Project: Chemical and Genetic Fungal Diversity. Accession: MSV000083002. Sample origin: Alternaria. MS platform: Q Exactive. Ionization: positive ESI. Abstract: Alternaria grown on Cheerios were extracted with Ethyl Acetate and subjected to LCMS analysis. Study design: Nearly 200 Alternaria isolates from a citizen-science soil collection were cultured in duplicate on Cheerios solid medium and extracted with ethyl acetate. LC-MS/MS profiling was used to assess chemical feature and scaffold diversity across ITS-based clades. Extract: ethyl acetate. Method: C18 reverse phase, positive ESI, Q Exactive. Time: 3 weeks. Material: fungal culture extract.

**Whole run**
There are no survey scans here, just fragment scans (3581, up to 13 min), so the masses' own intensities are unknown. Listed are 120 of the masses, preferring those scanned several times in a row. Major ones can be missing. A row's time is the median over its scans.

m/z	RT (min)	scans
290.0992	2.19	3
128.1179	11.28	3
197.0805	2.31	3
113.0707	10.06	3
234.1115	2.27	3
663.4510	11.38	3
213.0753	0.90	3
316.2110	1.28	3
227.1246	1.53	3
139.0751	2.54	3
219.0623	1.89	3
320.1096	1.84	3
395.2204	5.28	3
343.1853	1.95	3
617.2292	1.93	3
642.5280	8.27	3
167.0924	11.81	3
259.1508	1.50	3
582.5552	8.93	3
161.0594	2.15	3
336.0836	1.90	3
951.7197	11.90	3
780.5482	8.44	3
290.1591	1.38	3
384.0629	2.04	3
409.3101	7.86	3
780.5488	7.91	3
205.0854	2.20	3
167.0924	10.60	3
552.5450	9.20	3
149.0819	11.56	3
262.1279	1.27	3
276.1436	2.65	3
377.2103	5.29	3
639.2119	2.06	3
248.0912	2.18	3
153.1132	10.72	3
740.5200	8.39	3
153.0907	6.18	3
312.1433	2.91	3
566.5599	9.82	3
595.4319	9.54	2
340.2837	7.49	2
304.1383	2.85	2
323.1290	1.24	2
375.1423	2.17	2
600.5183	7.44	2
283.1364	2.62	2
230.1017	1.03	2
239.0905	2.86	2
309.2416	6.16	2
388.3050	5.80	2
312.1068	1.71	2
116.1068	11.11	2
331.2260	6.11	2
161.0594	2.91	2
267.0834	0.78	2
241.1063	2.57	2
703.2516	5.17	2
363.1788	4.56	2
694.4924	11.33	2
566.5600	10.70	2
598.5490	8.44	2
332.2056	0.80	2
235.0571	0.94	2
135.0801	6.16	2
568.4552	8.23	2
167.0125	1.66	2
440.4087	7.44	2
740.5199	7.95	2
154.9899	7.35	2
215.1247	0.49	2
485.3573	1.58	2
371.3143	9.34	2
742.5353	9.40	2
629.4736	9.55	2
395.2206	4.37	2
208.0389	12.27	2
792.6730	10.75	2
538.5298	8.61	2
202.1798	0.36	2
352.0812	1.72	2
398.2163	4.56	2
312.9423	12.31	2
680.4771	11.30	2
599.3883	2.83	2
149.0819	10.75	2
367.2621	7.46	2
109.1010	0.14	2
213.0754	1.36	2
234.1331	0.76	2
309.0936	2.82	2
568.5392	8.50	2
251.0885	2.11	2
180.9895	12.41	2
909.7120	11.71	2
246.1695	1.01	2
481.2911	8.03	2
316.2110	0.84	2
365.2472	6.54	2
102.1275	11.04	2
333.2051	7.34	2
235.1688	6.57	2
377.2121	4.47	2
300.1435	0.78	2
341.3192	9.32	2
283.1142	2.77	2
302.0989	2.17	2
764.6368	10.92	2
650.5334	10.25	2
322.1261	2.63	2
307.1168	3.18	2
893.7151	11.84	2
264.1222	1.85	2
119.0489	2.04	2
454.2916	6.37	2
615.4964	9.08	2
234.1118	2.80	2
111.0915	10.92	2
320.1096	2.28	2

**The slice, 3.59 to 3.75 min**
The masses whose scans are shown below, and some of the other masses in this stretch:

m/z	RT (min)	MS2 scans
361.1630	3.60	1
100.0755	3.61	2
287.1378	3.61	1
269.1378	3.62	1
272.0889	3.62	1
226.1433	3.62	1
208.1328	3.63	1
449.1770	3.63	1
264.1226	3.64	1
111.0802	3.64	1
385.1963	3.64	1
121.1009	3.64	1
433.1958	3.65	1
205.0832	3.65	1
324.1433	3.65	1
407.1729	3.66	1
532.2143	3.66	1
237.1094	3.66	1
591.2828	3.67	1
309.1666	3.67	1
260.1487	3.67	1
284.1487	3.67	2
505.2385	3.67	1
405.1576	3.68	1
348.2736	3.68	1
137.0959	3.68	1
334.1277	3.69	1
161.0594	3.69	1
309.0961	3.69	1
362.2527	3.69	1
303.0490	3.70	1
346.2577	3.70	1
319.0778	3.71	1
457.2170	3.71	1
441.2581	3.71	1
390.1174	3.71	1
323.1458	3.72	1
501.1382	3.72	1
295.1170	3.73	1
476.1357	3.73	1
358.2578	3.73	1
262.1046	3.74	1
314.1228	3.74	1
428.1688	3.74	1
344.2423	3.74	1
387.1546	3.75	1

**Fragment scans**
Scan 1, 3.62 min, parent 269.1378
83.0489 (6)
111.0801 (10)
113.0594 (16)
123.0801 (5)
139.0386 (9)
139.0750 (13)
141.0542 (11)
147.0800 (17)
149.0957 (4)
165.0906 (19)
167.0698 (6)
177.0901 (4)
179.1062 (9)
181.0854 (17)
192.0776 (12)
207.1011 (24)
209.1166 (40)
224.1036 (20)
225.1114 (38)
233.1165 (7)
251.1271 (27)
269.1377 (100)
Ion formula C14H21O5+; adduct and structure open. Confidence 1.00.
Fragment ions: 83.0489 C5H7O+; 111.0801 C7H11O+; 113.0594 C6H9O2+; 123.0801 C8H11O+; 139.0386 C7H7O3+; 139.0750 C8H11O2+; 141.0542 C7H9O3+; 147.0800 C10H11O+; 149.0957 C10H13O+; 165.0906 C10H13O2+; 167.0698 C9H11O3+; 177.0901 C11H13O2+; 179.1062 C11H15O2+; 181.0854 C10H13O3+; 192.0776 C11H12O3+•; 207.1011 C12H15O3+; 209.1166 C12H17O3+; 224.1036 C12H16O4+•; 225.1114 C12H17O4+; 233.1165 C14H17O3+; 251.1271 C14H19O4+; 269.1377 precursor

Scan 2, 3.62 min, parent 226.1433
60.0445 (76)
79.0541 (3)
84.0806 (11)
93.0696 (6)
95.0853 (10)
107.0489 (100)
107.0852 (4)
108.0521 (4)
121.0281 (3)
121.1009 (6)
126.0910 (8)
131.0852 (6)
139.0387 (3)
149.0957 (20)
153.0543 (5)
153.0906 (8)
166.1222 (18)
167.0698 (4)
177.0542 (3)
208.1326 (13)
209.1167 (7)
Ion formula C12H20NO3+; adduct and structure open. Confidence 0.98.
Fragment ions: 60.0445 C2H6NO+; 84.0806 C5H10N+; 93.0696 C7H9+; 95.0853 C7H11+; 107.0489 C7H7O+; 107.0852 C8H11+; 126.0910 C7H12NO+; 131.0852 C10H11+; 149.0957 C10H13O+; 153.0543 C8H9O3+; 153.0906 C9H13O2+; 166.1222 C10H16NO+; 208.1326 C12H18NO2+; 209.1167 C12H17O3+

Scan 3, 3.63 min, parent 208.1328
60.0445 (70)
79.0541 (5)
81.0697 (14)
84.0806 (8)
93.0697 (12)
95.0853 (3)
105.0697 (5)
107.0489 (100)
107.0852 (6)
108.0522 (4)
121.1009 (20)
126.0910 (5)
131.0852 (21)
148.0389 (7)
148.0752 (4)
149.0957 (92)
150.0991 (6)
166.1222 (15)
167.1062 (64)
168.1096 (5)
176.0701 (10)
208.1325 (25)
Ion formula C12H18NO2+; adduct and structure open. Confidence 0.97.
Fragment ions: 60.0445 C2H6NO+; 79.0541 C6H7+; 81.0697 C6H9+; 84.0806 C5H10N+; 93.0697 C7H9+; 105.0697 C8H9+; 107.0489 C7H7O+; 107.0852 C8H11+; 126.0910 C7H12NO+; 131.0852 C10H11+; 149.0957 C10H13O+; 166.1222 C10H16NO+; 167.1062 C10H15O2+; 208.1325 precursor

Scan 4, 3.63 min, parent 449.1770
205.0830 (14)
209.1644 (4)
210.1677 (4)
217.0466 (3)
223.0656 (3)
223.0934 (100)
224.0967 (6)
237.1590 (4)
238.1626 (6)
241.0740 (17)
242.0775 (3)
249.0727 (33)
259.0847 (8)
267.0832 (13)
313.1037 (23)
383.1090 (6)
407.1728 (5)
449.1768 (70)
Ion formula probably C21H30NaO9+. Confidence 0.81.
Fragment ions: 205.0830 C10H14NaO3+; 223.0934 C10H16NaO4+; 249.0727 C11H14NaO5+; 267.0832 C11H16NaO6+; 313.1037 C16H18NaO5+; 449.1768 precursor

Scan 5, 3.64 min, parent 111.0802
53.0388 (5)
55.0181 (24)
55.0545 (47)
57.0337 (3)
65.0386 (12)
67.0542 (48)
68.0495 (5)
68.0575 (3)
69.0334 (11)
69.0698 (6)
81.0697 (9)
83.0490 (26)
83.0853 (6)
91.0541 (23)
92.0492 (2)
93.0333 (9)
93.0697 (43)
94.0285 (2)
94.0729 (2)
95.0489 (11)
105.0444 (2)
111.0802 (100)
Ion formula C7H11O+; adduct and structure open. Confidence 1.00.
Fragment ions: 53.0388 C4H5+; 55.0181 C3H3O+; 55.0545 C4H7+; 57.0337 C3H5O+; 65.0386 C5H5+; 67.0542 C5H7+; 69.0334 C4H5O+; 69.0698 C5H9+; 81.0697 C6H9+; 83.0490 C5H7O+; 83.0853 C6H11+; 93.0697 C7H9+; 95.0489 C6H7O+; 111.0802 precursor

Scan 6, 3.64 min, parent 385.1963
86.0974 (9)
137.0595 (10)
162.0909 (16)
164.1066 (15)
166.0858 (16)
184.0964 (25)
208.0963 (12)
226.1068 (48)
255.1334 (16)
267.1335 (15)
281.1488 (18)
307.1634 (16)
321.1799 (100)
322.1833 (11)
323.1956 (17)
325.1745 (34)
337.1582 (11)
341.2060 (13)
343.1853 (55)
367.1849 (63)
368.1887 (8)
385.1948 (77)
Ion C18H29N2O7+, likely [M+H]+ of C18H28N2O7; structure open. Confidence 0.94. Class: Carboxylic acids and derivatives.
Fragment ions: 137.0595 C8H9O2+; 162.0909 C10H12NO+; 164.1066 C10H14NO+; 166.0858 C9H12NO2+; 184.0964 C9H14NO3+; 208.0963 C11H14NO3+; 226.1068 C11H16NO4+; 255.1334 C12H19N2O4+; 267.1335 C13H19N2O4+; 281.1488 C14H21N2O4+; 321.1799 C17H25N2O4+; 323.1956 C17H27N2O4+; 325.1745 C16H25N2O5+; 341.2060 C17H29N2O5+; 343.1853 C16H27N2O6+; 367.1849 C18H27N2O6+; 385.1948 precursor

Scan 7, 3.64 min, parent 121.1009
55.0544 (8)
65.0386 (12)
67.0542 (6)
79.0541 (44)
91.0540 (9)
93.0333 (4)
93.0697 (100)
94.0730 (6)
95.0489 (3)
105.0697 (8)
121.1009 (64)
Ion formula C9H13+; adduct and structure open. Confidence 1.00.
Fragment ions: 55.0544 C4H7+; 65.0386 C5H5+; 67.0542 C5H7+; 79.0541 C6H7+; 91.0540 C7H7+; 93.0697 C7H9+; 105.0697 C8H9+

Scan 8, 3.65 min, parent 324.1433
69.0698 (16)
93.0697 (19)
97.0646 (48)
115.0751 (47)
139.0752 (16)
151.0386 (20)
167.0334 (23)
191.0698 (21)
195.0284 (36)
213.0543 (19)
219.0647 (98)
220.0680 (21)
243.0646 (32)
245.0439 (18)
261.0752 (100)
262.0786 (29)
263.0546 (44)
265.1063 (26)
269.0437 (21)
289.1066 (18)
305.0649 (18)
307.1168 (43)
Ion C16H22NO6+, likely [M+NH4]+ of C16H18O6; structure open. Confidence 0.99.
Fragment ions: 69.0698 C5H9+; 93.0697 C7H9+; 97.0646 C6H9O+; 115.0751 C6H11O2+; 139.0752 C8H11O2+; 151.0386 C8H7O3+; 167.0334 C8H7O4+; 191.0698 C11H11O3+; 195.0284 C9H7O5+; 213.0543 C13H9O3+; 219.0647 C12H11O4+; 243.0646 C14H11O4+; 261.0752 C14H13O5+; 265.1063 C14H17O5+; 289.1066 C16H17O5+; 307.1168 C16H19O6+

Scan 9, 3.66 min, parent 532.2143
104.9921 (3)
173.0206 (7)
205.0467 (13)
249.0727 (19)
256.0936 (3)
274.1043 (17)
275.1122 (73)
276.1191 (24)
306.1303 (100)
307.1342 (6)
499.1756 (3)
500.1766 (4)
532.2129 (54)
Ion formula probably C25H35NNaO10+. Confidence 0.61. Class: Benzene and substituted derivatives.
Fragment ions: 173.0206 C8H6NaO3+; 205.0467 C9H10NaO4+; 249.0727 C11H14NaO5+; 274.1043 C13H17NNaO4+; 275.1122 C12H19O7+; 276.1191 C13H19NNaO4+; 306.1303 C14H21NNaO5+; 532.2129 precursor

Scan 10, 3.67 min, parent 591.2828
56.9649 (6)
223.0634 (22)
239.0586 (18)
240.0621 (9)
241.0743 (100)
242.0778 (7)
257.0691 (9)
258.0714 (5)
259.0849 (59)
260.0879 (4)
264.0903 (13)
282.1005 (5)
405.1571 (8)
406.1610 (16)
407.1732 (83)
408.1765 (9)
Ion formula probably C29H43N4O7S+. Confidence 0.59.
Fragment ions: 258.0714 C9H12N3O6+; 264.0903 C10H18NO5S+; 282.1005 C10H20NO6S+; 405.1571 C19H25N4O4S+; 406.1610 C19H24N3O7+; 407.1732 C19H27N4O4S+
Candidates for C29H39N3O7S [M+NH4]+, with the chance of each: COCCOCOC1CN(C(=O)OC(C)(C)C)C(Cc2ccc(-c3cncs3)cc2)C1OCCCc1cnoc1 (14%); not listed (86%)

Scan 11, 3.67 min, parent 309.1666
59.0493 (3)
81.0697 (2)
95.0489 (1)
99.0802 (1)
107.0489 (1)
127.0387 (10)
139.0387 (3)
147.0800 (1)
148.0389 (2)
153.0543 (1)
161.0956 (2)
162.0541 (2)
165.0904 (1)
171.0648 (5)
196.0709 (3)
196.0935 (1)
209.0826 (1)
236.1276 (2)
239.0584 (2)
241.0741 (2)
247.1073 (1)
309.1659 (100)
Ion formula probably C15H26NaO5+. Another ion of the same compound would help confirm this. Confidence 0.55.
Fragment ions: 59.0493 C3H7O+; 81.0697 C6H9+; 95.0489 C6H7O+; 99.0802 C6H11O+; 107.0489 C7H7O+; 127.0387 C6H7O3+; 139.0387 C7H7O3+; 147.0800 C10H11O+; 153.0543 C8H9O3+; 161.0956 C11H13O+; 165.0904 C10H13O2+; 171.0648 C8H11O4+; 309.1659 precursor

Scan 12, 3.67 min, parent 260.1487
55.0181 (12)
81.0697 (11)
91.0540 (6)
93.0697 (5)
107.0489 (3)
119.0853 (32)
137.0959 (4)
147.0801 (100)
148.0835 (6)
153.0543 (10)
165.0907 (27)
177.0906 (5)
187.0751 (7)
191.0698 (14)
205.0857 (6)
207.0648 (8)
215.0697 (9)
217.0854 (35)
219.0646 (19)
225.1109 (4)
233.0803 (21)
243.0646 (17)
Ion formula C12H22NO5+; adduct and structure open. Confidence 0.93.
Fragment ions: 55.0181 C3H3O+; 81.0697 C6H9+; 91.0540 C7H7+; 93.0697 C7H9+; 119.0853 C9H11+; 147.0801 C10H11O+; 165.0907 C10H13O2+; 177.0906 C11H13O2+

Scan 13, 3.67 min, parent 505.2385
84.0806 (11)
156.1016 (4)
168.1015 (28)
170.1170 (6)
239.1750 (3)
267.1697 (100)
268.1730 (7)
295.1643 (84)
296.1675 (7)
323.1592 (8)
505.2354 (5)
Formula candidates: C22H37N2O11+, score 0.86. If right, neutral C22H36N2O11, [M+H]+. Assuming C22H37N2O11+: assigned product ions: 323.1592 C16H23N2O5+, 295.1643 C15H23N2O4+, 267.1697 C14H23N2O3+, 170.1170 C9H16NO2+, 168.1015 C9H14NO2+, 156.1016 C8H14NO2+, 84.0806 C5H10N+.

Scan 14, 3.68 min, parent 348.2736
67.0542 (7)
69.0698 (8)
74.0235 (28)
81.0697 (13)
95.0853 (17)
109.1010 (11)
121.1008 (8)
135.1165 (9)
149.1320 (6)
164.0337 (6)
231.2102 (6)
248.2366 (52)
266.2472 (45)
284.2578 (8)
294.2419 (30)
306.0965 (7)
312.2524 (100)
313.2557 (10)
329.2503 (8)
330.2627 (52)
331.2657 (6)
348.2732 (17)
Ion C18H38NO5+, likely [M+H]+ of C18H37NO5; structure open. Confidence 1.00.
Fragment ions: 67.0542 C5H7+; 69.0698 C5H9+; 74.0235 C2H4NO2+; 81.0697 C6H9+; 95.0853 C7H11+; 109.1010 C8H13+; 135.1165 C10H15+; 149.1320 C11H17+; 231.2102 C17H27+; 248.2366 C17H30N+; 266.2472 C17H32NO+; 284.2578 C17H34NO2+; 294.2419 C18H32NO2+; 312.2524 C18H34NO3+; 330.2627 C18H36NO4+; 348.2732 precursor

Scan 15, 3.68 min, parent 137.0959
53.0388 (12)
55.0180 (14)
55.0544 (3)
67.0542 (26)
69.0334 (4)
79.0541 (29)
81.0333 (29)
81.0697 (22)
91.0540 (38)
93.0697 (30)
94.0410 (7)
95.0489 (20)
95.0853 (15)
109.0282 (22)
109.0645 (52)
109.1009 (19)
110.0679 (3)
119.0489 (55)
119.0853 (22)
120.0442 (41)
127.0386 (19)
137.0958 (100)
Ion formula C9H13O+; adduct and structure open. Confidence 0.96.
Fragment ions: 53.0388 C4H5+; 55.0180 C3H3O+; 55.0544 C4H7+; 67.0542 C5H7+; 69.0334 C4H5O+; 79.0541 C6H7+; 81.0333 C5H5O+; 81.0697 C6H9+; 91.0540 C7H7+; 93.0697 C7H9+; 94.0410 C6H6O+•; 95.0489 C6H7O+; 95.0853 C7H11+; 109.0645 C7H9O+; 109.1009 C8H13+; 119.0853 C9H11+; 137.0958 precursor

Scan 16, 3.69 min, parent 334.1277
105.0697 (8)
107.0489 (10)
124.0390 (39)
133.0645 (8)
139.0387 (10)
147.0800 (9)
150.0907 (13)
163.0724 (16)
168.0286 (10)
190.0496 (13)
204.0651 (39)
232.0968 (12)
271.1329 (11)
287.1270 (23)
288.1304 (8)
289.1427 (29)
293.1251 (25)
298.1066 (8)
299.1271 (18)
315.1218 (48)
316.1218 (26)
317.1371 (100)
Ion C17H20NO6+, likely [M+H]+ of C17H19NO6; structure open.

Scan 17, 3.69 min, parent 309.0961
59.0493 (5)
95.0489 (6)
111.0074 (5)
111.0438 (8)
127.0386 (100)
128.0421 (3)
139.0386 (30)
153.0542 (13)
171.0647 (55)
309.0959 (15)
Ion C15H17O7+, likely [M+H]+ of C15H16O7; structure open. Confidence 0.86.
Fragment ions: 59.0493 C3H7O+; 95.0489 C6H7O+; 111.0074 C5H3O3+; 111.0438 C6H7O2+; 127.0386 C6H7O3+; 139.0386 C7H7O3+; 153.0542 C8H9O3+; 171.0647 C8H11O4+; 309.0959 precursor

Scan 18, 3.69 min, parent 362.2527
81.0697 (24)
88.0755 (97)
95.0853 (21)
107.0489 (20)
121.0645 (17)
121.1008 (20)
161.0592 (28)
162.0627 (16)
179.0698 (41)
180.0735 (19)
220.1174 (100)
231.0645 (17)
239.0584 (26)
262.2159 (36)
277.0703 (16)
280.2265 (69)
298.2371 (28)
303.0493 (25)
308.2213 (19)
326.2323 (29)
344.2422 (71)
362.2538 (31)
Ion C18H36NO6+, likely [M+H]+ of C18H35NO6; structure open. Confidence 0.92.
Fragment ions: 81.0697 C6H9+; 88.0755 C4H10NO+; 95.0853 C7H11+; 107.0489 C7H7O+; 121.0645 C8H9O+; 161.0592 C10H9O2+; 179.0698 C10H11O3+; 220.1174 C9H18NO5+; 262.2159 C17H28NO+; 280.2265 C17H30NO2+; 298.2371 C17H32NO3+; 308.2213 C18H30NO3+; 326.2323 C18H32NO4+; 344.2422 C18H34NO5+; 362.2538 precursor

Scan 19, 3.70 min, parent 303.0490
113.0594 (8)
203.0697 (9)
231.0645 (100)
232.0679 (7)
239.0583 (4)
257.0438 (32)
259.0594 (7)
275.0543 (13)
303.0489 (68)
Ion formula C15H11O7+; adduct and structure open. Confidence 1.00.
Fragment ions: 203.0697 C12H11O3+; 231.0645 C13H11O4+; 257.0438 C14H9O5+; 259.0594 C14H11O5+; 275.0543 C14H11O6+; 303.0489 precursor

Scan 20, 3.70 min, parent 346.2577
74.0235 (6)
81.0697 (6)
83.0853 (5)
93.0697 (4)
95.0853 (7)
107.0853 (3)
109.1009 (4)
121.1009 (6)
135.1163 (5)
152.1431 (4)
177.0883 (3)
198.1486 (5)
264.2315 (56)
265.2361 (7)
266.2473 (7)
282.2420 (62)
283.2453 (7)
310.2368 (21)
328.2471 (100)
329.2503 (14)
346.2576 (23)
Ion C18H36NO5+, likely [M+H]+ of C18H35NO5; structure open. Confidence 0.98.
Fragment ions: 74.0235 C2H4NO2+; 81.0697 C6H9+; 83.0853 C6H11+; 95.0853 C7H11+; 109.1009 C8H13+; 135.1163 C10H15+; 198.1486 C11H20NO2+; 264.2315 C17H30NO+; 266.2473 C17H32NO+; 282.2420 C17H32NO2+; 310.2368 C18H32NO3+; 328.2471 C18H34NO4+; 346.2576 precursor

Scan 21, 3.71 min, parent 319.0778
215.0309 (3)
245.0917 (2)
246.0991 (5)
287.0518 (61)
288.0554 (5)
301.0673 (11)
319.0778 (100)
Ion C14H16NaO7+, likely [M+Na]+ of C14H16O7; structure open. Confidence 0.98.
Fragment ions: 215.0309 C10H8NaO4+; 287.0518 C13H12NaO6+; 301.0673 C14H14NaO6+; 319.0778 precursor

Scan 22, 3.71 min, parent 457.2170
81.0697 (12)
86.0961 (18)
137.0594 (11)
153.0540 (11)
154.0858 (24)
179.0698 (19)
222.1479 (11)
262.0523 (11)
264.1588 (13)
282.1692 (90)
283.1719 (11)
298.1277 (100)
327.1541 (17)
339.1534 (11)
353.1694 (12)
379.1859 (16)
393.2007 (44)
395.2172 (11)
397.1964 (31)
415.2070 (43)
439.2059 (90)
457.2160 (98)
Ion C21H33N2O9+, likely [M+H]+ of C21H32N2O9; structure open. Confidence 0.94.
Fragment ions: 81.0697 C6H9+; 86.0961 C5H12N+; 137.0594 C8H9O2+; 153.0540 C8H9O3+; 154.0858 C8H12NO2+; 179.0698 C10H11O3+; 222.1479 C13H20NO2+; 264.1588 C15H22NO3+; 282.1692 C15H24NO4+; 298.1277 C14H20NO6+; 327.1541 C15H23N2O6+; 339.1534 C16H23N2O6+; 353.1694 C17H25N2O6+; 379.1859 C19H27N2O6+; 393.2007 C20H29N2O6+; 395.2172 C20H31N2O6+; 397.1964 C19H29N2O7+; 415.2070 C19H31N2O8+; 439.2059 C21H31N2O8+; 457.2160 precursor

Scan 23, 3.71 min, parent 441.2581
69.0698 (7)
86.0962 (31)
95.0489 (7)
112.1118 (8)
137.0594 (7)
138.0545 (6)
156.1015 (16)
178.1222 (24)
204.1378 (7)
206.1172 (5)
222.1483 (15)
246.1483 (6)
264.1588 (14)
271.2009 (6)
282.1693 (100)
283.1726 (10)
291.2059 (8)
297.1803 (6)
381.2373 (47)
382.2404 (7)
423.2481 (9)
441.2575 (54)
Best formula C22H36N2O7 as [M+H]+; not identified further.
Fragment ions: 69.0698 C5H9+; 86.0962 C5H12N+; 95.0489 C6H7O+; 112.1118 C7H14N+; 137.0594 C8H9O2+; 138.0545 C7H8NO2+; 156.1015 C8H14NO2+; 178.1222 C11H16NO+; 204.1378 C13H18NO+; 206.1172 C12H16NO2+; 222.1483 C13H20NO2+; 246.1483 C15H20NO2+; 264.1588 C15H22NO3+; 271.2009 C14H27N2O3+; 282.1693 C15H24NO4+; 291.2059 C17H27N2O2+; 297.1803 C15H25N2O4+; 381.2373 C20H33N2O5+; 423.2481 C22H35N2O6+; 441.2575 precursor

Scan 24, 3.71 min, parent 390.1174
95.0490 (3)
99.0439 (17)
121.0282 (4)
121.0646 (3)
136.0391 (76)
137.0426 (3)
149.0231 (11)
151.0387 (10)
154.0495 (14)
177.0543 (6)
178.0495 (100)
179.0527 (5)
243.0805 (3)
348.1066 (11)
Ion formula probably C19H20NO8+. Confidence 0.83.
Fragment ions: 99.0439 C5H7O2+; 121.0282 C7H5O2+; 136.0391 C7H6NO2+; 149.0231 C8H5O3+; 151.0387 C8H7O3+; 154.0495 C7H8NO3+; 177.0543 C10H9O3+; 178.0495 C9H8NO3+; 348.1066 C17H18NO7+

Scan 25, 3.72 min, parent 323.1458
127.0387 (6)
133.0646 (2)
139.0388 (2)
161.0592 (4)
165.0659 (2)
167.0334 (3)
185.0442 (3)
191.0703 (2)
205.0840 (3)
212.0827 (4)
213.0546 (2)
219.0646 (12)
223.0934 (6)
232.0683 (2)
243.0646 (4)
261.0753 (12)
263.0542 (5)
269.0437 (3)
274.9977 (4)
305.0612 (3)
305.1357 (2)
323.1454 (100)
Ion formula probably C15H24NaO6+.

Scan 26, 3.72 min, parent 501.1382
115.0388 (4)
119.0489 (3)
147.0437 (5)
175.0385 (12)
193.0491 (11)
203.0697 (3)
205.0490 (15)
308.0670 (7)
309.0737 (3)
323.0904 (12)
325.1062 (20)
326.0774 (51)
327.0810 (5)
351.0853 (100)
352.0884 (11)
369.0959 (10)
Ion C25H25O11+, likely [M+H]+ of C25H24O11; structure open. Confidence 0.75.
Fragment ions: 147.0437 C9H7O2+; 175.0385 C10H7O3+; 193.0491 C10H9O4+; 205.0490 C11H9O4+; 323.0904 C19H15O5+; 325.1062 C19H17O5+; 326.0774 C18H14O6+•; 351.0853 C20H15O6+; 369.0959 C20H17O7+

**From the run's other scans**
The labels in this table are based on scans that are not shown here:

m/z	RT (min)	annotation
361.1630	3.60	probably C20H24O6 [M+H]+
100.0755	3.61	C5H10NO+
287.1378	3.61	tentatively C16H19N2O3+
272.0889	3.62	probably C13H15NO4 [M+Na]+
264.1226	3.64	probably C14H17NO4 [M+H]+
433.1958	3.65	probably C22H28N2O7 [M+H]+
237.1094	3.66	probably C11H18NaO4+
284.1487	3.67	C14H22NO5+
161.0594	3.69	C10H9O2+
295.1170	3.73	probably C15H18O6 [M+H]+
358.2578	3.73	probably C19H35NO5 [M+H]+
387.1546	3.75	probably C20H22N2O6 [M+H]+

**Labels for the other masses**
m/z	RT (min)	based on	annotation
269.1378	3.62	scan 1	C14H21O5+
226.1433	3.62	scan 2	C12H20NO3+
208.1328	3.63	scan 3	C12H18NO2+
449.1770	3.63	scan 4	tentatively C21H30NaO9+
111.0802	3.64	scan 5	C7H11O+
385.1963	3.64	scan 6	probably C18H28N2O7 [M+H]+
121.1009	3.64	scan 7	C9H13+
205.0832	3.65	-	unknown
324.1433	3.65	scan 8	probably C16H18O6 [M+NH4]+
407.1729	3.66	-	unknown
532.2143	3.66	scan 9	tentatively C25H35NNaO10+
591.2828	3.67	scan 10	tentatively C29H43N4O7S+
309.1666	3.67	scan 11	tentatively C15H26NaO5+
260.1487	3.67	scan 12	C12H22NO5+
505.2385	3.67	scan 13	unknown
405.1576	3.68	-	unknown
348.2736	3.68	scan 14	probably C18H37NO5 [M+H]+
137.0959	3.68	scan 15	C9H13O+
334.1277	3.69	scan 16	probably C17H19NO6 [M+H]+
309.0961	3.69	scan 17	probably C15H16O7 [M+H]+
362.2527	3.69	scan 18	probably C18H35NO6 [M+H]+
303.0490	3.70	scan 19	C15H11O7+
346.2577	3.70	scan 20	probably C18H35NO5 [M+H]+
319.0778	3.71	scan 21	probably C14H16O7 [M+Na]+
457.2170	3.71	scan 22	probably C21H32N2O9 [M+H]+
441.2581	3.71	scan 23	probably C22H36N2O7 [M+H]+
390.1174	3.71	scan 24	tentatively C19H20NO8+
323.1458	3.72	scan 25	tentatively C15H24NaO6+
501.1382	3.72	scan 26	probably C25H24O11 [M+H]+
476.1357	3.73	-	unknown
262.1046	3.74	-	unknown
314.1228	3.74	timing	probably [M+NH4]+ of the molecule that gives 319.0778 (C14H16O7)
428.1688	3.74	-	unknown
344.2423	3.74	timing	probably [M+H-H2O]+ of the molecule that gives 362.2527 (C18H35NO6)

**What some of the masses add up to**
- At 3.69 min, 2 masses probably come from one molecule, C18H35NO6: 362.2527 [M+H]+ and 344.2423 [M+H-H2O]+.
- At 3.71 min, 2 masses probably come from one molecule, C14H16O7: 319.0778 [M+Na]+ and 314.1228 [M+NH4]+.